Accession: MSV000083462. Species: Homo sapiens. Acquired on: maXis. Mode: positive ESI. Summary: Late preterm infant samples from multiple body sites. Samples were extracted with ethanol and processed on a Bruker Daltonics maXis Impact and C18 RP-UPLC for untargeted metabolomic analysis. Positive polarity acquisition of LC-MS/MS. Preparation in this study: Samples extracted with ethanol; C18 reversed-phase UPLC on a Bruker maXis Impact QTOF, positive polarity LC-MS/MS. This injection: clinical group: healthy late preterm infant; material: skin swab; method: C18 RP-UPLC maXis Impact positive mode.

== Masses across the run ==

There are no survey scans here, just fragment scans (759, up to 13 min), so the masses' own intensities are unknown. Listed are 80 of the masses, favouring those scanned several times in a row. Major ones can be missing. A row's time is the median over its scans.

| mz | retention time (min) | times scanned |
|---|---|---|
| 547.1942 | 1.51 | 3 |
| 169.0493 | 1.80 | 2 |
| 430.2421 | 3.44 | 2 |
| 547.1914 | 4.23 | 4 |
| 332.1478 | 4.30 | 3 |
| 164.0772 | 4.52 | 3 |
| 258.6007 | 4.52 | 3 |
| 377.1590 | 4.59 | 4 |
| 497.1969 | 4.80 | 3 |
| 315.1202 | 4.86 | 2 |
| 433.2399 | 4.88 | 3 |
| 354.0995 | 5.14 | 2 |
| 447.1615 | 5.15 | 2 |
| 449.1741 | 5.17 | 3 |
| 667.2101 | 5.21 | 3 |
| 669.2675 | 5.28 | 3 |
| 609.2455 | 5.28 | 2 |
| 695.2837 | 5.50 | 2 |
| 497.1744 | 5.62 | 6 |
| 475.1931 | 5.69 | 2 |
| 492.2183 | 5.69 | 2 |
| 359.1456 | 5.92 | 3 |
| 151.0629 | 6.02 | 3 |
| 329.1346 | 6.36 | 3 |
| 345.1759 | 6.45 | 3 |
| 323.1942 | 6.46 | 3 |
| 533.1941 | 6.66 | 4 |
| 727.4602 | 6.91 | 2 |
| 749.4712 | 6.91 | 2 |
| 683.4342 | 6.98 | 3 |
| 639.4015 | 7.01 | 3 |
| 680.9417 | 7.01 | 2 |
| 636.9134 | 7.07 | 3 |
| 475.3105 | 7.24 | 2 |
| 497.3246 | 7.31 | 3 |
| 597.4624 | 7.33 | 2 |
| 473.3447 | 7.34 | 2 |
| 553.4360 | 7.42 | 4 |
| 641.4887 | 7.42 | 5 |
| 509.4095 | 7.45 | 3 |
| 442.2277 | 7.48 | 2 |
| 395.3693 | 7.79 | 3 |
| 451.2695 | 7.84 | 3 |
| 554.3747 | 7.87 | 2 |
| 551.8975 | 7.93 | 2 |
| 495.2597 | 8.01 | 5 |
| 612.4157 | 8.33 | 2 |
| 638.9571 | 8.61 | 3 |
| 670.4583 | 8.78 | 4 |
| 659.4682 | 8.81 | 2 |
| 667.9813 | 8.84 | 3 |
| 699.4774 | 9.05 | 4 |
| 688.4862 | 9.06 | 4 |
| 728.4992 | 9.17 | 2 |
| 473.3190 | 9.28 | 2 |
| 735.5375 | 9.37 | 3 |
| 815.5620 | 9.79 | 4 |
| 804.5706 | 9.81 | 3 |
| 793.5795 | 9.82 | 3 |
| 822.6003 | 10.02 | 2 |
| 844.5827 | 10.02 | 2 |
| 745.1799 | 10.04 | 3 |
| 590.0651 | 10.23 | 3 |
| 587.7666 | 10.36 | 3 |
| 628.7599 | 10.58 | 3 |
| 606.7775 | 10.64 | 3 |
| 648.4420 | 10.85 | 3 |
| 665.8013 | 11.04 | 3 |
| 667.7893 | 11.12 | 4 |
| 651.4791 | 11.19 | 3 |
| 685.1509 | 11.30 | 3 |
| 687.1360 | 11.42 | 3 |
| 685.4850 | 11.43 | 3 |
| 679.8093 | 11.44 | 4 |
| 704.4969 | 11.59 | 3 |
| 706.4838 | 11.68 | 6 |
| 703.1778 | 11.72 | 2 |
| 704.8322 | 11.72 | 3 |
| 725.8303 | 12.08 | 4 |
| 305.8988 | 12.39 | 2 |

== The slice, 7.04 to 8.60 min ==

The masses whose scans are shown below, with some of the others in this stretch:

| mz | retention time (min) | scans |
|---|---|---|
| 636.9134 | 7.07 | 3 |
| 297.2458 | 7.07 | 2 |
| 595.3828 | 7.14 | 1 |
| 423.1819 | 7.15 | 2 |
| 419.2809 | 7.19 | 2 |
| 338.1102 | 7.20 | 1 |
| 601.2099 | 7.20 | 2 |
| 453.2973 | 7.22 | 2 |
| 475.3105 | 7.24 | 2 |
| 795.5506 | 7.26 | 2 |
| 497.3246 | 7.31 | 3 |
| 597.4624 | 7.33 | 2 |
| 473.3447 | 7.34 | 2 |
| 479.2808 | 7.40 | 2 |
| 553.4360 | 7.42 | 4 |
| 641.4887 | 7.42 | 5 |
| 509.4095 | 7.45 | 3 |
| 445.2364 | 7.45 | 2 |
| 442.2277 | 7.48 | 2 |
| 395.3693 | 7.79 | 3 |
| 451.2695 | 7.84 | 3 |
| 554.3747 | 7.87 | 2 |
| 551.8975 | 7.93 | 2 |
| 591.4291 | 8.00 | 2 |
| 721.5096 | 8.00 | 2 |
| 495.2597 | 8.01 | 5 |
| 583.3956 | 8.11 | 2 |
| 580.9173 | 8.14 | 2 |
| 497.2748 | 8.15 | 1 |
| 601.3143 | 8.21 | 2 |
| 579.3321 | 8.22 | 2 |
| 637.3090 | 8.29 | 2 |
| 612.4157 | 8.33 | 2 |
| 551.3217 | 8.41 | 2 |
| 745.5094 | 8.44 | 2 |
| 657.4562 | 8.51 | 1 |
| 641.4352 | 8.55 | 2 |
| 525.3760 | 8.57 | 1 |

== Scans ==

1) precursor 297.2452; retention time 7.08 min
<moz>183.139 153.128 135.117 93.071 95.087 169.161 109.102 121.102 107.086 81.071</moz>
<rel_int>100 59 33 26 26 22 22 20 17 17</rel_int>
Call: The ion is C18H33O3+. A better scan would help confirm this. Confidence 0.92.
Peaks:
183.139: C11H19O2+ (C7H14O lost)
169.161: C11H21O+ (C7H12O2 lost)
153.128: C10H17O+ (C8H16O2 lost)
135.117: C10H15+ (C8H18O3 lost)
121.102: C9H13+ (C9H20O3 lost)
109.102: C8H13+ (C10H20O3 lost)
107.086: C8H11+ (C10H22O3 lost)
95.087: C7H11+
93.071: C7H9+
81.071: C6H9+

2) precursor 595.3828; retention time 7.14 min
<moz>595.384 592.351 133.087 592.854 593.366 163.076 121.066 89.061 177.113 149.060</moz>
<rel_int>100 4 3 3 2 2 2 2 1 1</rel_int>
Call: C31H56NaO9+; most likely C31H56O9 as [M+Na]+. No structure assigned. Another ion of the same compound would help confirm this. Confidence 0.73.
Peaks:
595.384: C31H56NaO9+ (precursor)
163.076: C10H11O2+
149.060: C9H9O2+
121.066: C8H9O+

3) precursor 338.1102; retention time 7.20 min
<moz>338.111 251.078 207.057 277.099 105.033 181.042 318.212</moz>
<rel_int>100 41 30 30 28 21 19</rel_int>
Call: Ion formula probably C18H18NaO5+. The selected precursor is its M+1 isotope peak.

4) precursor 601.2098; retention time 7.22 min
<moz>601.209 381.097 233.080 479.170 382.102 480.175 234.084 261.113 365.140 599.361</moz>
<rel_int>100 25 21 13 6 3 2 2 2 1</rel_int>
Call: Formula candidates: C22H37N2O17+, score 0.11.

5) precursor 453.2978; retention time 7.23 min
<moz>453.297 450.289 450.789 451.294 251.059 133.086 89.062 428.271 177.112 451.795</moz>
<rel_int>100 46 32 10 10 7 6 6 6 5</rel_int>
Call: Ion formula probably C27H42NaO4+. Another ion of the same compound would help confirm this.

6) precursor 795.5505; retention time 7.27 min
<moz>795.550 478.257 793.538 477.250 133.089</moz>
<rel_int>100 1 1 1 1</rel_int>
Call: Ion formula probably C39H80NaO14+. Another ion of the same compound would help confirm this.

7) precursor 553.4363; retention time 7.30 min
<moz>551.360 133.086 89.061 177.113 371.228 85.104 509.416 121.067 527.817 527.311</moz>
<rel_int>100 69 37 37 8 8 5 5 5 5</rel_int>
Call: C29H61O9+; most likely C29H60O9 as [M+H]+. No structure assigned. Confidence 0.93. Class: Organooxygen compounds.
Peaks:
371.228: C16H35O9+ (C13H26 lost)
177.113: C8H17O4+
133.086: C6H13O3+
121.067: C8H9O+
89.061: C4H9O2+
Chance of each structure for C29H60O9 [M+H]+:
CCCCCCCCCCCCCOCCOCCOCCOCCOCCOCCOCCOCCO: 0.24
other: 0.76

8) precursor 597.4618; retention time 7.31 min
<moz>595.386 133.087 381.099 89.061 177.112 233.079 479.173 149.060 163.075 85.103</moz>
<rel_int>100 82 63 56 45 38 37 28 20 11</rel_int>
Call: C31H65O10+; most likely C31H64O10 as [M+H]+. No structure assigned. A better scan would help confirm this. Confidence 0.90.
Peaks:
177.112: C8H17O4+
163.075: C10H11O2+
149.060: C9H9O2+
133.087: C6H13O3+
89.061: C4H9O2+
85.103: C6H13+
Chance of each structure for C31H64O10 [M+H]+:
CCCCCCCCCCCCCOCCOCCOCCOCCOCCOCCOCCOCCOCCO: 0.23
CC(C)CCCCCCCCCCOCCOCCOCCOCCOCCOCCOCCOCCOCCO: 0.04
CCCCCCCCCCC(C)COCCOCCOCCOCCOCCOCCOCCOCCOCCO: 0.03
other: 0.70

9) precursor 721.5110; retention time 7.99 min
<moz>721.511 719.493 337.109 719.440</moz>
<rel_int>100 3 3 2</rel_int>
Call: Ion formula probably C36H74NaO12+. Another ion of the same compound would help confirm this.

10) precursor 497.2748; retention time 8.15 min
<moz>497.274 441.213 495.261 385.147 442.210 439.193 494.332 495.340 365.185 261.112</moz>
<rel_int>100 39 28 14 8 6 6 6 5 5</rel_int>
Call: Ion formula probably C24H41N4O5S+. A better scan would help confirm this.

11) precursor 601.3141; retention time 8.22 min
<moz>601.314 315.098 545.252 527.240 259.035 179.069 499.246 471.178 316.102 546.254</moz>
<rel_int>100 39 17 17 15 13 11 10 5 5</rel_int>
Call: C28H51NaO10P+; most likely C28H51O10P as [M+Na]+. No structure assigned. A better scan would help confirm this. Confidence 0.79.
Peaks:
601.314: C28H51NaO10P+ (precursor)
545.252: C24H43NaO10P+ (C4H8 lost)
527.240: C24H41NaO9P+ (C4H10O lost)
471.178: C20H33NaO9P+ (C8H18O lost)

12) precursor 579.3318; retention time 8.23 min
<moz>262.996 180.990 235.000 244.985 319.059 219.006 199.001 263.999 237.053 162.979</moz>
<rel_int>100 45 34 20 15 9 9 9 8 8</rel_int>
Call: Appears at about the same time as scan 11, and together they fit one molecule, C28H51O10P, as [M+Na]+ there and [M+H]+ here. The ion is then C28H52O10P+.
Peaks:
244.985: C8H6O7P+
180.990: C4H6O6P+
162.979: C4H4O5P+
Chance of each structure for C28H51O10P [M+H]+:
CCCCOC(=O)CC(C(=O)OCCCC)P(=O)(OCCCC)C(CC(=O)OCCCC)C(=O)OCCCC (in silico): 0.13
other: 0.87

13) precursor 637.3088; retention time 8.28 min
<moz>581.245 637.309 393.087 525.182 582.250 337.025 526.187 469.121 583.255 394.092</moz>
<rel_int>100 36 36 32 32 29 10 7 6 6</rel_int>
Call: Formula candidates: C29H49O15+, score 0.47. Mass differences fit C4H8 to 581.245.

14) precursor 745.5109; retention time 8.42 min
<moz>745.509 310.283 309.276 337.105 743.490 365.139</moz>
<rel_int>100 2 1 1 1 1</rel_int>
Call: Ion formula probably C38H74NaO12+. Another ion of the same compound would help confirm this.

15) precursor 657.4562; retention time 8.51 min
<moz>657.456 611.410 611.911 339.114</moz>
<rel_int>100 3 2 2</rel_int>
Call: The ion is C34H66NaO10+. A better scan would help confirm this.

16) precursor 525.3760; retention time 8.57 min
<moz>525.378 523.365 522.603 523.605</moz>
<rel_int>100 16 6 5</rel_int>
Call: The ion is C28H54NaO7+. A better scan would help confirm this.

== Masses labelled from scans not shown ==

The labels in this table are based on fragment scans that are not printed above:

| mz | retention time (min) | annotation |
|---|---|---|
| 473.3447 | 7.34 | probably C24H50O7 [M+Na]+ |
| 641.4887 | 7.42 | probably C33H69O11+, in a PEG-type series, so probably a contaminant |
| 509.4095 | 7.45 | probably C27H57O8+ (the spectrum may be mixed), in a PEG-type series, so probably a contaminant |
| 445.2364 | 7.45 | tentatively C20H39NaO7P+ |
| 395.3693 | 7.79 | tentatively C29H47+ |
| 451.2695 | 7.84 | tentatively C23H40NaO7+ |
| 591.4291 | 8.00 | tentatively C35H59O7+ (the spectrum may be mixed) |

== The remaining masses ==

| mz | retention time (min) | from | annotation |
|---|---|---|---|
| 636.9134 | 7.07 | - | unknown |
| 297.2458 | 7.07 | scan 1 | probably C18H33O3+ |
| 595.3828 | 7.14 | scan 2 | probably C31H56O9 [M+Na]+ |
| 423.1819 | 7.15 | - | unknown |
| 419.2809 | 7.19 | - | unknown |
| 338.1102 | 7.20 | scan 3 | perhaps an isotope peak of C18H18NaO5+ |
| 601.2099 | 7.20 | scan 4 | unknown |
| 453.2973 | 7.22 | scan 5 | tentatively C27H42NaO4+ |
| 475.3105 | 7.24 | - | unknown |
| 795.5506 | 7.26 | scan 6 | tentatively C39H80NaO14+ |
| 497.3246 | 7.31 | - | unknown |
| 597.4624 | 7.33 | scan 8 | probably C31H64O10 [M+H]+, in a PEG-type series, so probably a contaminant |
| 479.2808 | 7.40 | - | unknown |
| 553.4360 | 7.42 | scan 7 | probably C29H60O9 [M+H]+, in a PEG-type series, so probably a contaminant |
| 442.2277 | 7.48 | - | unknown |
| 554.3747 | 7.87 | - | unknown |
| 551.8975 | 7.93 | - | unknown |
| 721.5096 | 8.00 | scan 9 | tentatively C36H74NaO12+ |
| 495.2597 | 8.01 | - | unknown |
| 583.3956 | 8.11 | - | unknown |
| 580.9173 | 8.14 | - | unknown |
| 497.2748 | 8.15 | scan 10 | tentatively C24H41N4O5S+ |
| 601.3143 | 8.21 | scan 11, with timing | probably [M+Na]+ of the molecule that gives 579.3321 (C28H51O10P) |
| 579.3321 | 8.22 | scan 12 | probably C28H51O10P [M+H]+ |
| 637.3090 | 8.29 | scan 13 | unknown |
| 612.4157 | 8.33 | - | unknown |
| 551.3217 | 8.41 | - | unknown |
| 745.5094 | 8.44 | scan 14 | tentatively C38H74NaO12+ |
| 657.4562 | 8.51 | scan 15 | probably C34H66NaO10+ |
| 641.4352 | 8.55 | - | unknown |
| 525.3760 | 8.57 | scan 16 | probably C28H54NaO7+ |

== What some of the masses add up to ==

- At 8.22 min, 2 masses probably come from one molecule, C28H51O10P: 579.3321 [M+H]+ and 601.3143 [M+Na]+.